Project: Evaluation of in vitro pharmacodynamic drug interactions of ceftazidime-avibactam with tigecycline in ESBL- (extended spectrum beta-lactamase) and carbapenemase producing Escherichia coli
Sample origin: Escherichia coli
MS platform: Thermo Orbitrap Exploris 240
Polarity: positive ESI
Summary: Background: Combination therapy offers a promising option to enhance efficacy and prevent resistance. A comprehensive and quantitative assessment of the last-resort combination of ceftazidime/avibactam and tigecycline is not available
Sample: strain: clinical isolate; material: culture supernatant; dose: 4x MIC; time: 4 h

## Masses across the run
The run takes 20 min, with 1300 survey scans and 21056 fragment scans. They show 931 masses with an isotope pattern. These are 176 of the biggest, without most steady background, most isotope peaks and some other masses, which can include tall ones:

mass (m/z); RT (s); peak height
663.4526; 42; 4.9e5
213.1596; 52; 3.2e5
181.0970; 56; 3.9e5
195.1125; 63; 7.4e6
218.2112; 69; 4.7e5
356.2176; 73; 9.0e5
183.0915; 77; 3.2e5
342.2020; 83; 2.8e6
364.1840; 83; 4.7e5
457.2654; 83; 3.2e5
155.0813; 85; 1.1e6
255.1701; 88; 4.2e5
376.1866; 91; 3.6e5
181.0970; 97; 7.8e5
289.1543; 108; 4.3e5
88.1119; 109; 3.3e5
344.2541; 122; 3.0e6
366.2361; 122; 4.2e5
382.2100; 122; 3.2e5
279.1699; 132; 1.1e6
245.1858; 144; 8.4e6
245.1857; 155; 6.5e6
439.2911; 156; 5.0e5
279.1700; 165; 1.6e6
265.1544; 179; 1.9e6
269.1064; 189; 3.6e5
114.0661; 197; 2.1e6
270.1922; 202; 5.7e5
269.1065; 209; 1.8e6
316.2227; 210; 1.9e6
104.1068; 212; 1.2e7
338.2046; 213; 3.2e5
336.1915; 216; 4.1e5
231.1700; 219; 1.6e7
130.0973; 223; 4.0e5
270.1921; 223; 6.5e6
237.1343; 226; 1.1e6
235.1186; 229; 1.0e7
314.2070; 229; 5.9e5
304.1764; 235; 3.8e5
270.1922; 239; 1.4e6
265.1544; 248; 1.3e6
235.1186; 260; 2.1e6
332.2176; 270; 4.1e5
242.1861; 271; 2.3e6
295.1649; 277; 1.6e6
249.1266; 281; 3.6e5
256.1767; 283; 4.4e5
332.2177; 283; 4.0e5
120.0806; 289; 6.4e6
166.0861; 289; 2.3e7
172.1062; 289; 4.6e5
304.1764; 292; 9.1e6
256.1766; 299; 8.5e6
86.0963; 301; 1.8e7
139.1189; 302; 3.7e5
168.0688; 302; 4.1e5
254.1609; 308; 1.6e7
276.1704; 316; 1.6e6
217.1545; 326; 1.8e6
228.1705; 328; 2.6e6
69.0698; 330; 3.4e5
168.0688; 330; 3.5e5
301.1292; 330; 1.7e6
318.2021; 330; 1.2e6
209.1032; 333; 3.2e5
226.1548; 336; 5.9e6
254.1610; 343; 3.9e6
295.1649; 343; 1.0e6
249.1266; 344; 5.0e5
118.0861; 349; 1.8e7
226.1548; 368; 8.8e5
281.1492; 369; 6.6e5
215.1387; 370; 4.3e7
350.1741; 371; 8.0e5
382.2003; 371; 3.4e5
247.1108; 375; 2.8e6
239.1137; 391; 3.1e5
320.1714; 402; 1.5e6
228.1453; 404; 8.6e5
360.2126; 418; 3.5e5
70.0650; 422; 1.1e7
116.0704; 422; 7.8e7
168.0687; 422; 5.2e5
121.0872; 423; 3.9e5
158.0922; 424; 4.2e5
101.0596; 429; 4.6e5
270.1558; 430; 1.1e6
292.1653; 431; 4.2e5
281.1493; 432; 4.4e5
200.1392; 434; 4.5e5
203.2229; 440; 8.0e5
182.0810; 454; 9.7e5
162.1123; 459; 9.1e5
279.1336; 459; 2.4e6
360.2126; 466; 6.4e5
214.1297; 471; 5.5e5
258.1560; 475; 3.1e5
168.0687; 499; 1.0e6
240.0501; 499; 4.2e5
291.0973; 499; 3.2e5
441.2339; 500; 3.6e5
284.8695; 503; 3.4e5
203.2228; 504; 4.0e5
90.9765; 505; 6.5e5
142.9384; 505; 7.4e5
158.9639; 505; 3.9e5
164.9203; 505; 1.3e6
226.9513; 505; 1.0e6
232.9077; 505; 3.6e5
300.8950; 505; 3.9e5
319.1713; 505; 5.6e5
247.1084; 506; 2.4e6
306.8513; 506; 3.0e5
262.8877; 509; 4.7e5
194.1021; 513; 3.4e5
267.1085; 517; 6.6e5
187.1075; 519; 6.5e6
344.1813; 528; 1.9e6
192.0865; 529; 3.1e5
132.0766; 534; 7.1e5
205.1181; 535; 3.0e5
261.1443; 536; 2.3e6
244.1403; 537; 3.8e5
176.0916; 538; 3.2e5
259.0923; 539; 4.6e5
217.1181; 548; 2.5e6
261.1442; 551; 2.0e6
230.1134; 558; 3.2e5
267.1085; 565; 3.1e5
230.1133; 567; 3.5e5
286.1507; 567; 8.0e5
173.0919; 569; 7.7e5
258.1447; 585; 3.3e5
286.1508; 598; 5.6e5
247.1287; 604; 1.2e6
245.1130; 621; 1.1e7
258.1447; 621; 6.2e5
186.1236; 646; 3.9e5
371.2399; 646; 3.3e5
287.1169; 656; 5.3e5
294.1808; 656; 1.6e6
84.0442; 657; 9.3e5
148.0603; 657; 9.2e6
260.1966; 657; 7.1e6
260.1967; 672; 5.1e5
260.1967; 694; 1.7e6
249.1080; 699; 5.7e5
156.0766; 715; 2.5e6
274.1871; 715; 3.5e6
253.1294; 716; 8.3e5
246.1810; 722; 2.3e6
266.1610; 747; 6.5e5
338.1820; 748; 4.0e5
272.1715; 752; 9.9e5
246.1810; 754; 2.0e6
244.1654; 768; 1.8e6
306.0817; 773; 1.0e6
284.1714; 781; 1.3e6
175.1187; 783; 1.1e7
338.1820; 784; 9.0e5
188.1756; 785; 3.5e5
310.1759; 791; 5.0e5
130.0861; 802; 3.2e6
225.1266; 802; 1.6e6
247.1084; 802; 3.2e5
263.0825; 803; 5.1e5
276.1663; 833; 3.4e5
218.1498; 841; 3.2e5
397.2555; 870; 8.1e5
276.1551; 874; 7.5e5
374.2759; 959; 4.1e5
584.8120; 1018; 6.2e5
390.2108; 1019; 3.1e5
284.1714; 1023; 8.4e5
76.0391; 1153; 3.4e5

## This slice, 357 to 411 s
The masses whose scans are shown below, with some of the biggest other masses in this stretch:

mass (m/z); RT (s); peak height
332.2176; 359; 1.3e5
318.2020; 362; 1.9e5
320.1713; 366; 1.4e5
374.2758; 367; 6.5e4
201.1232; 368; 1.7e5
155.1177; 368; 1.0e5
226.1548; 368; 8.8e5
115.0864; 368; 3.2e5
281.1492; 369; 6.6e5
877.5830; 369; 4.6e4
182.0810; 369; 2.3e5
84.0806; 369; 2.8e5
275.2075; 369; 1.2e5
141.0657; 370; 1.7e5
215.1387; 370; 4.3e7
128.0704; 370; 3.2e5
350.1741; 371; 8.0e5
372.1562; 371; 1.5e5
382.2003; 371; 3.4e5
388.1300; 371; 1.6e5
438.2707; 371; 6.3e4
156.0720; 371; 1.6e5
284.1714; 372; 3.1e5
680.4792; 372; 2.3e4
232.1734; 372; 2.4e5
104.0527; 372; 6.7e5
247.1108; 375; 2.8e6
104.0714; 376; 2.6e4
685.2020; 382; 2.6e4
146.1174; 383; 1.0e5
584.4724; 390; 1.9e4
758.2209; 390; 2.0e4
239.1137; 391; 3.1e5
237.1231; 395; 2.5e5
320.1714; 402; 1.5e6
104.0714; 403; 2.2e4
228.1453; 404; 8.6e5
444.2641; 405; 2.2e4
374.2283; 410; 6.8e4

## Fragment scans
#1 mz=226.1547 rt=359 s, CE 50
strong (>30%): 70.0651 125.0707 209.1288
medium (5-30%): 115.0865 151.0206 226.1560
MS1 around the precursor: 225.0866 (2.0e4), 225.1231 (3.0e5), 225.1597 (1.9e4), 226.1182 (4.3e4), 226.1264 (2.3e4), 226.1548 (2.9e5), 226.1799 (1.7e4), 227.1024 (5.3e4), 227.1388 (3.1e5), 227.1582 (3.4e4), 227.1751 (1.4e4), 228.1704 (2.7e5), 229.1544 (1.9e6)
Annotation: Composition C11H20N3O2+; not identified further. Confidence 0.91. Class: Carboxylic acids and derivatives.
Fragment ions: 226.1560: C11H20N3O2+ (precursor) | 209.1288: C11H17N2O2+ (loss of NH3) | 125.0707: C6H9N2O+ | 115.0865: C5H11N2O+ | 70.0651: C4H8N+

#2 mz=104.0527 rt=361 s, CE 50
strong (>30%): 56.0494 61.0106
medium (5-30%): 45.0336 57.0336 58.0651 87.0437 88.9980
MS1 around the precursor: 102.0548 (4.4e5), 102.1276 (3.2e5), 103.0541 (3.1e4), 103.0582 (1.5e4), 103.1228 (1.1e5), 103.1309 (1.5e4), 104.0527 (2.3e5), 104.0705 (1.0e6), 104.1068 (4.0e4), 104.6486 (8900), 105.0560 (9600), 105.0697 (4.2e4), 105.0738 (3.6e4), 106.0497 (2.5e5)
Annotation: Likely formula C4H9NS ([M+H]+, ion C4H10NS+). Confidence 0.93.
Possible structures for C4H9NS [M+H]+ (probability): 0.17 CSCCC=N (in silico) | 0.10 1-(methylsulfanylmethyl)aziridine, CSCN1CC1 | 0.05 N-(methylsulfanylmethyl)ethenamine, C=CNCSC | 0.68 other
Fragment ions: 61.0106: C2H5S+ (loss of C2H5N) | 58.0651: C3H8N+ (loss of CH2S) | 56.0494: C3H6N+ (loss of CH4S)

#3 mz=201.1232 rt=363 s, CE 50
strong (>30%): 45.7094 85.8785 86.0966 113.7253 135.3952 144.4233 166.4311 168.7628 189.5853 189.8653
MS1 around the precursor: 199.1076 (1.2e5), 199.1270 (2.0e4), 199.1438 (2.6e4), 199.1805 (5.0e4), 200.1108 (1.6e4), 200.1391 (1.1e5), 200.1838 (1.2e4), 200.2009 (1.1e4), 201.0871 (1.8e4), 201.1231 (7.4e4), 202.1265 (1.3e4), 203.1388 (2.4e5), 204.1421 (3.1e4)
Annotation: Composition C9H17N2O3+; not identified further. This scan alone may not settle the call. Much of the strong signal is not assigned to this ion.

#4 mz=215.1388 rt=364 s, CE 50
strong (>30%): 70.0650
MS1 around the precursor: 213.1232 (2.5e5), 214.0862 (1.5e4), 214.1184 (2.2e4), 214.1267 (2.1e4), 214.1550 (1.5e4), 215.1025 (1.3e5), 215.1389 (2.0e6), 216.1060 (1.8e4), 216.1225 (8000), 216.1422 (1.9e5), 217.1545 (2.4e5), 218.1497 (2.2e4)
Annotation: Likely H-Pro-Val-OH, CC(C)C(NC(=O)C1CCCN1)C(=O)O or a close isomer (C10H18N2O3, [M+H]+). Confidence 0.78. Class: Carboxylic acids and derivatives.
Fragment ions: 70.0650: C4H8N+

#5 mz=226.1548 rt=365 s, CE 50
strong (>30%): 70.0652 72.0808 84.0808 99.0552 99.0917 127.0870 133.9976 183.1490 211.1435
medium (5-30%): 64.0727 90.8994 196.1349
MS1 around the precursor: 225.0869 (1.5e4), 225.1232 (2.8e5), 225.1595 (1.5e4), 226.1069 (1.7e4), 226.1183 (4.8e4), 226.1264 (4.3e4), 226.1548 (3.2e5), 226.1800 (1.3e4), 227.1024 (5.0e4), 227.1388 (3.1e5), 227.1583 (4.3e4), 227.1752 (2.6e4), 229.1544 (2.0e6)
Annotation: Composition C11H20N3O2+; not identified further. Confidence 0.94.
Fragment ions: 183.1490: C10H19N2O+ (loss of HNCO) | 127.0870: C6H11N2O+ (loss of C5H9NO) | 99.0917: C5H11N2+ | 99.0552: C4H7N2O+ | 84.0808: C5H10N+ | 72.0808: C4H10N+ | 70.0652: C4H8N+

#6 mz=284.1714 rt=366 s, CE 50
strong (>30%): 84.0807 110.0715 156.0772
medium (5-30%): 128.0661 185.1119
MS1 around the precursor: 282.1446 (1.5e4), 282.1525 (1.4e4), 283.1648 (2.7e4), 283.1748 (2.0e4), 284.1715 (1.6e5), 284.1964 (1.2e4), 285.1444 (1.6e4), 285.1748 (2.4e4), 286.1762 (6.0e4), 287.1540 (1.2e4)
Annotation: Likely lysylhistidine, NCCCCC(N)C(=O)NC(Cc1cnc[nH]1)C(=O)O or a close isomer (C12H21N5O3, [M+H]+). Confidence 0.70. Class: Carboxylic acids and derivatives.
Fragment ions: 156.0772: C6H10N3O2+ | 110.0715: C5H8N3+ | 84.0807: C5H10N+

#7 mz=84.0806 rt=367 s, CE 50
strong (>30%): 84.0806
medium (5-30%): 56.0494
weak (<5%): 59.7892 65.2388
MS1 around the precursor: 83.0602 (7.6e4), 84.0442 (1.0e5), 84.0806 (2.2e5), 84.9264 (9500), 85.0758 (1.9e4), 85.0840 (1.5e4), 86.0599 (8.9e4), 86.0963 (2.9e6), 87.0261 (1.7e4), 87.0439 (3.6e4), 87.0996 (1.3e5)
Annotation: Composition C5H10N+; not identified further. This scan alone may not settle the call. Confidence 0.98.
Fragment ions: 84.0806: C5H10N+ (precursor) | 56.0494: C3H6N+ (loss of C2H4)

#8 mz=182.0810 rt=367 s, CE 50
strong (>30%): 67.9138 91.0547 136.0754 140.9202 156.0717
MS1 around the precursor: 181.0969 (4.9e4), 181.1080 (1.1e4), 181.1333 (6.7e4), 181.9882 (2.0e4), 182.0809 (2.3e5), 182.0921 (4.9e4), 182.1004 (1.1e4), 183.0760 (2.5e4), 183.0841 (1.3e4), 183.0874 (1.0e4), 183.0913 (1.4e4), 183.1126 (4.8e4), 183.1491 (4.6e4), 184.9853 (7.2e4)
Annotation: Likely formula C9H11NO3 ([M+H]+, ion C9H12NO3+). Confidence 0.87.
Possible structures for C9H11NO3 [M+H]+ (probability): 0.32 3-Hydroxyphenylalanine, NC(Cc1cccc(O)c1)C(=O)O | 0.04 Tyrosine, NC(Cc1ccc(O)cc1)C(=O)O | 0.03 o-Tyrosine, NC(Cc1ccccc1O)C(=O)O | 0.61 other
Fragment ions: 136.0754: C8H10NO+ (loss of CH2O2) | 91.0547: C7H7+ (loss of C2H5NO3)

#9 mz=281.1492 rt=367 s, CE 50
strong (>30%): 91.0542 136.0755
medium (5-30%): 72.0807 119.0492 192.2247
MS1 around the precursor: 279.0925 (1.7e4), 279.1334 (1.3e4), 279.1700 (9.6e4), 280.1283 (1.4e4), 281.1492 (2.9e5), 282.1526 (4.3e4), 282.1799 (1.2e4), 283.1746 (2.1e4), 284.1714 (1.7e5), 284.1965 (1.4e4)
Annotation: Composition C14H21N2O4+; not identified further. Confidence 1.00. Class: Carboxylic acids and derivatives.
Fragment ions: 136.0755: C8H10NO+ | 119.0492: C8H7O+ | 91.0542: C7H7+ | 72.0807: C4H10N+

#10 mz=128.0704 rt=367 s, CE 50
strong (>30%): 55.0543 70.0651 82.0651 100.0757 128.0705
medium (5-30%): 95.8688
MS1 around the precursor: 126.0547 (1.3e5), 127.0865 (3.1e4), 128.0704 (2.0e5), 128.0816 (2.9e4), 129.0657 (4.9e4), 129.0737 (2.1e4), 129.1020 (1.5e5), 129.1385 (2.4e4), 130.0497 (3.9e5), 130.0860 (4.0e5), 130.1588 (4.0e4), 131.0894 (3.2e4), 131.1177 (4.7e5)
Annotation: Likely formula C6H9NO2 ([M+H]+, ion C6H10NO2+). Confidence 0.79.
Fragment ions: 128.0705: C6H10NO2+ (precursor) | 100.0757: C5H10NO+ (loss of CO) | 82.0651: C5H8N+ (loss of CH2O2) | 70.0651: C4H8N+ (loss of C2H2O2) | 55.0543: C4H7+ (loss of C2H3NO2)

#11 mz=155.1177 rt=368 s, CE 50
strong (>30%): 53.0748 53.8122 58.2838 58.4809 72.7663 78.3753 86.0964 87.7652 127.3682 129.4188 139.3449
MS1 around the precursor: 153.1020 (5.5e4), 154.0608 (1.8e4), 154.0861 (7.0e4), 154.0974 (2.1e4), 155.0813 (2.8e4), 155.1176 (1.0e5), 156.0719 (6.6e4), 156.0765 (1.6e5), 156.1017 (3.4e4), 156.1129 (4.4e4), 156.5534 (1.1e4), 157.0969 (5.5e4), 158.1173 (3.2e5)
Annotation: Composition C8H15N2O+; not identified further. This scan alone may not settle the call. Much of the strong signal is not assigned to this ion.

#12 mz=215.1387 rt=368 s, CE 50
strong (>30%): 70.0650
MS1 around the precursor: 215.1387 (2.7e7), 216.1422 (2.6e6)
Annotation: Likely H-Pro-Val-OH, CC(C)C(NC(=O)C1CCCN1)C(=O)O or a close isomer (C10H18N2O3, [M+H]+). Confidence 0.73. Class: Carboxylic acids and derivatives. This scan alone may not settle the call.
Fragment ions: 70.0650: C4H8N+

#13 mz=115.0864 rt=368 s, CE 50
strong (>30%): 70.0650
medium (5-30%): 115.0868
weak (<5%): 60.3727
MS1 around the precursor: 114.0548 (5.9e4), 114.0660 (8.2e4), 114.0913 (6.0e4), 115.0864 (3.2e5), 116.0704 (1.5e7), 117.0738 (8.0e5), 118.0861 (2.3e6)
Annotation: Composition C5H11N2O+; not identified further. Confidence 0.98. Class: Carboxylic acids and derivatives. This scan alone may not settle the call.
Possible structures (probability): 0.31 3-aminopiperidin-2-one, NC1CCCNC1=O as [M+H]+ | 0.25 Ornithine, NCCCC(N)C(=O)O as [M+H-H2O]+ | 0.06 prolinamide, NC(=O)C1CCCN1 as [M+H]+ | 0.38 other
Fragment ions: 115.0868: C5H11N2O+ (precursor) | 70.0650: C4H8N+ (loss of CH3NO)

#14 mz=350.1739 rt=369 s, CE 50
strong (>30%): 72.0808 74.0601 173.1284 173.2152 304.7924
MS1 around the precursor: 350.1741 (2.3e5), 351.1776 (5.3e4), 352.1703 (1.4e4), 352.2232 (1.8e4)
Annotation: Tentative composition C14H28N3O5S+. Confidence 0.62.
Possible structures for C14H27N3O5S [M+H]+ (probability): 0.15 Thr-Val-Met, CSCCC(NC(=O)C(NC(=O)C(N)C(C)O)C(C)C)C(=O)O | 0.07 CNC(CO)C(=O)NC(C(=O)NC(CCSC)C(=O)O)C(C)C (in silico) | 0.05 Val-Thr-Met, CSCCC(NC(=O)C(NC(=O)C(N)C(C)C)C(C)O)C(=O)O | 0.73 other
Fragment ions: 173.1284: C8H17N2O2+ | 74.0601: C3H8NO+ | 72.0808: C4H10N+

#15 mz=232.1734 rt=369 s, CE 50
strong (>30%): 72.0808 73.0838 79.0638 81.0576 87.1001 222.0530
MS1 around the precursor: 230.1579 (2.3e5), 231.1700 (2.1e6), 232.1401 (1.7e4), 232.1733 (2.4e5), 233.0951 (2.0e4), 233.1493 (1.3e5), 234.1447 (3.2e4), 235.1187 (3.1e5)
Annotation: Composition C11H23N2O3+; not identified further. What was isolated is the M+1 isotope of that ion.

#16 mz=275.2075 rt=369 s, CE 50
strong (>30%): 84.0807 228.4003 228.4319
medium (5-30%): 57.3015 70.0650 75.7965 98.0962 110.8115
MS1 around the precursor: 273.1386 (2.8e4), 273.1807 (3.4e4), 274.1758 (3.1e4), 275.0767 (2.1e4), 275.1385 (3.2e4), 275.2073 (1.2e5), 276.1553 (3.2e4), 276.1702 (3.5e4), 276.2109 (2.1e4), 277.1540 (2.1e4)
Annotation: Likely formula C12H26N4O3 ([M+H]+, ion C12H27N4O3+). Confidence 0.80. Class: Carboxylic acids and derivatives.
Fragment ions: 98.0962: C6H12N+ | 84.0807: C5H10N+ | 70.0650: C4H8N+

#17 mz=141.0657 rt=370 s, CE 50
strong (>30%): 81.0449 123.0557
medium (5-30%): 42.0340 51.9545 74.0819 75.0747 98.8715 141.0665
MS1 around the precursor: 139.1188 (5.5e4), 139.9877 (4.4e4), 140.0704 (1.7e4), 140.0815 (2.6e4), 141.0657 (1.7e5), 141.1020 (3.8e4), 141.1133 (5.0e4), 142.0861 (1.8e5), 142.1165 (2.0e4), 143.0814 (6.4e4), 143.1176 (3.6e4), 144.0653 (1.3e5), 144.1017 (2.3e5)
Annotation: Likely formula C6H8N2O2 ([M+H]+, ion C6H9N2O2+). Confidence 0.97.
Possible structures for C6H8N2O2 [M+H]+ (probability): 0.26 imidazole propionate, O=C(O)CCc1c[nH]cn1 | 0.09 1,5-dimethyl-1H-pyrazole-3-carboxylic-acid, Cc1cc(C(=O)O)nn1C | 0.65 other
Fragment ions: 141.0665: C6H9N2O2+ (precursor) | 123.0557: C6H7N2O+ (loss of H2O) | 81.0449: C4H5N2+ (loss of C2H4O2) | 42.0340: C2H4N+ (loss of C4H5NO2)

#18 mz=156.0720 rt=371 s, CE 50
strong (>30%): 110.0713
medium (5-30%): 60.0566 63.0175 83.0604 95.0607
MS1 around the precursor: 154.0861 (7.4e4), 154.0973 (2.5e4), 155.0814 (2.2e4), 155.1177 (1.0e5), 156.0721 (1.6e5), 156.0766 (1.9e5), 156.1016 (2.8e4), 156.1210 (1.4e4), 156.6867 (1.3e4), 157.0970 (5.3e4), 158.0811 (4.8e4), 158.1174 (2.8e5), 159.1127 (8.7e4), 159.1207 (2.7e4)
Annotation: Fragments with one fitting formula: 95.0607 C5H7N2+, 83.0604 C4H7N2+. The spectrum may be mixed.

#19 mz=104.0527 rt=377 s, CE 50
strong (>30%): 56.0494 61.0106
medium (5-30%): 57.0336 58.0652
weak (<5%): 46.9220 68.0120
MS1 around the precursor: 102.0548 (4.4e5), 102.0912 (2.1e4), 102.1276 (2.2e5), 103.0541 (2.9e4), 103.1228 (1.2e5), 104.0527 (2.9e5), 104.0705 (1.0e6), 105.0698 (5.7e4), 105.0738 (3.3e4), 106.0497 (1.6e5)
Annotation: Composition C4H10NS+; not identified further. May be an in-source fragment. Confidence 1.00.
Fragment ions: 61.0106: C2H5S+ (loss of C2H5N) | 58.0652: C3H8N+ (loss of CH2S) | 56.0494: C3H6N+ (loss of CH4S)

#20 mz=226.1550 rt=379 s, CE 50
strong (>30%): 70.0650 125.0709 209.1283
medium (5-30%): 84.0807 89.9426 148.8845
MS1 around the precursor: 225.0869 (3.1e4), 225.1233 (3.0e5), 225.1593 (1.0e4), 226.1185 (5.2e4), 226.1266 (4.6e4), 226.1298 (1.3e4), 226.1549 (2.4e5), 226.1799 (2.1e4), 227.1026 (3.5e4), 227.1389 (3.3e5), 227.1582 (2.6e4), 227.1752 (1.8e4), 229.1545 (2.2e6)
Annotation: Likely formula C11H19N3O2 ([M+H]+, ion C11H20N3O2+). Confidence 0.80. Class: Carboxylic acids and derivatives.
Fragment ions: 209.1283: C11H17N2O2+ (loss of NH3) | 125.0709: C6H9N2O+ | 84.0807: C5H10N+ | 70.0650: C4H8N+

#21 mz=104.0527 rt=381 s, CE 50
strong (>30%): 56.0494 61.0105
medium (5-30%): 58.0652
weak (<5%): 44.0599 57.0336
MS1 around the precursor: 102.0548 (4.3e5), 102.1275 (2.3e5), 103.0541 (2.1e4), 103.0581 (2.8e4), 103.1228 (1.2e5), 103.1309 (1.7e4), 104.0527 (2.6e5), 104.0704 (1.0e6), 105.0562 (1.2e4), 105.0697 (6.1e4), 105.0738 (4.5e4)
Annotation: Composition C4H10NS+; not identified further. May be an in-source fragment. Confidence 1.00.
Fragment ions: 61.0105: C2H5S+ (loss of C2H5N) | 58.0652: C3H8N+ (loss of CH2S) | 56.0494: C3H6N+ (loss of CH4S)

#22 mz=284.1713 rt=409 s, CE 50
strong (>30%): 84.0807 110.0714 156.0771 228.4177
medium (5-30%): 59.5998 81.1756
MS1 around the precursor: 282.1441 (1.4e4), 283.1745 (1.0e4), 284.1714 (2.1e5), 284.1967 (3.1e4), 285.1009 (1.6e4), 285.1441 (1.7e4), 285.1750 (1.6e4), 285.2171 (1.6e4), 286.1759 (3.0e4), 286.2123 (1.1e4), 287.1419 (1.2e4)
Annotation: Composition C12H22N5O3+; not identified further. Confidence 1.00. Class: Carboxylic acids and derivatives.
Fragment ions: 156.0771: C6H10N3O2+ | 110.0714: C5H8N3+ | 84.0807: C5H10N+

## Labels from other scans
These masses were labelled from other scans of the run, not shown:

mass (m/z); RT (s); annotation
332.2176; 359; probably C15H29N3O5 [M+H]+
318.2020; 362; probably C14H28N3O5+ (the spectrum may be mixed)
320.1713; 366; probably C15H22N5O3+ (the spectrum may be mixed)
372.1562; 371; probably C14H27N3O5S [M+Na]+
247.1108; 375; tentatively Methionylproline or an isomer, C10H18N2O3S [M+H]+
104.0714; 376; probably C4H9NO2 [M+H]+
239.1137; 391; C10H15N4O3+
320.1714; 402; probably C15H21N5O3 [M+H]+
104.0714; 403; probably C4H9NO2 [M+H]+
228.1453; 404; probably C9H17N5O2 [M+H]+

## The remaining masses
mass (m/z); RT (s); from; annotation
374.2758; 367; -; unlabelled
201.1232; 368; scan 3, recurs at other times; probably C9H17N2O3+ (the spectrum may be mixed) (perhaps background, or a peak's tail)
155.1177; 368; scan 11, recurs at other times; probably C8H15N2O+ (the spectrum may be mixed) (perhaps background, or a peak's tail)
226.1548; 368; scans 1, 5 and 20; probably C11H19N3O2 [M+H]+
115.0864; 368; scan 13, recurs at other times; probably C5H11N2O+ (perhaps background, or a peak's tail)
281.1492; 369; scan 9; C14H21N2O4+
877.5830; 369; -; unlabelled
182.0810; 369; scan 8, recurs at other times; probably C9H11NO3 [M+H]+ (perhaps background, or a peak's tail)
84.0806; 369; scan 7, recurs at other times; probably C5H10N+ (perhaps background, or a peak's tail)
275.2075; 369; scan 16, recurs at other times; probably C12H26N4O3 [M+H]+ (perhaps background, or a peak's tail)
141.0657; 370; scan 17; probably C6H8N2O2 [M+H]+
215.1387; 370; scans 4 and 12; likely H-Pro-Val-OH or an isomer, C10H18N2O3 [M+H]+
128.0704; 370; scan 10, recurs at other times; probably C6H9NO2 [M+H]+ (perhaps background, or a peak's tail)
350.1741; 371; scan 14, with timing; probably [M+H]+ of the molecule that gives 372.1562 (C14H27N3O5S)
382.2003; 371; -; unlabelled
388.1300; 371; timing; probably [M+K]+ of the molecule that gives 372.1562 (C14H27N3O5S)
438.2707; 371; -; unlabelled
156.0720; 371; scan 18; unlabelled
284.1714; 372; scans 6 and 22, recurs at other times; likely lysylhistidine or an isomer, C12H21N5O3 [M+H]+ (perhaps background, or a peak's tail)
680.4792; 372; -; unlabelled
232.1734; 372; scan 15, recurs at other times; perhaps an isotope peak of C11H23N2O3+ (perhaps background, or a peak's tail)
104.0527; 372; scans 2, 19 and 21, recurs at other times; probably C4H9NS [M+H]+ (perhaps background, or a peak's tail)
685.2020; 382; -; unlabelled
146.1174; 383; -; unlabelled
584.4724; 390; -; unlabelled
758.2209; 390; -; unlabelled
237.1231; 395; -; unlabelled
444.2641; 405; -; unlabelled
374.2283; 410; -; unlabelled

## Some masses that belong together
- At 371 s, 3 masses probably come from one molecule, C14H27N3O5S: 372.1562 [M+Na]+, 350.1741 [M+H]+ and 388.1300 [M+K]+.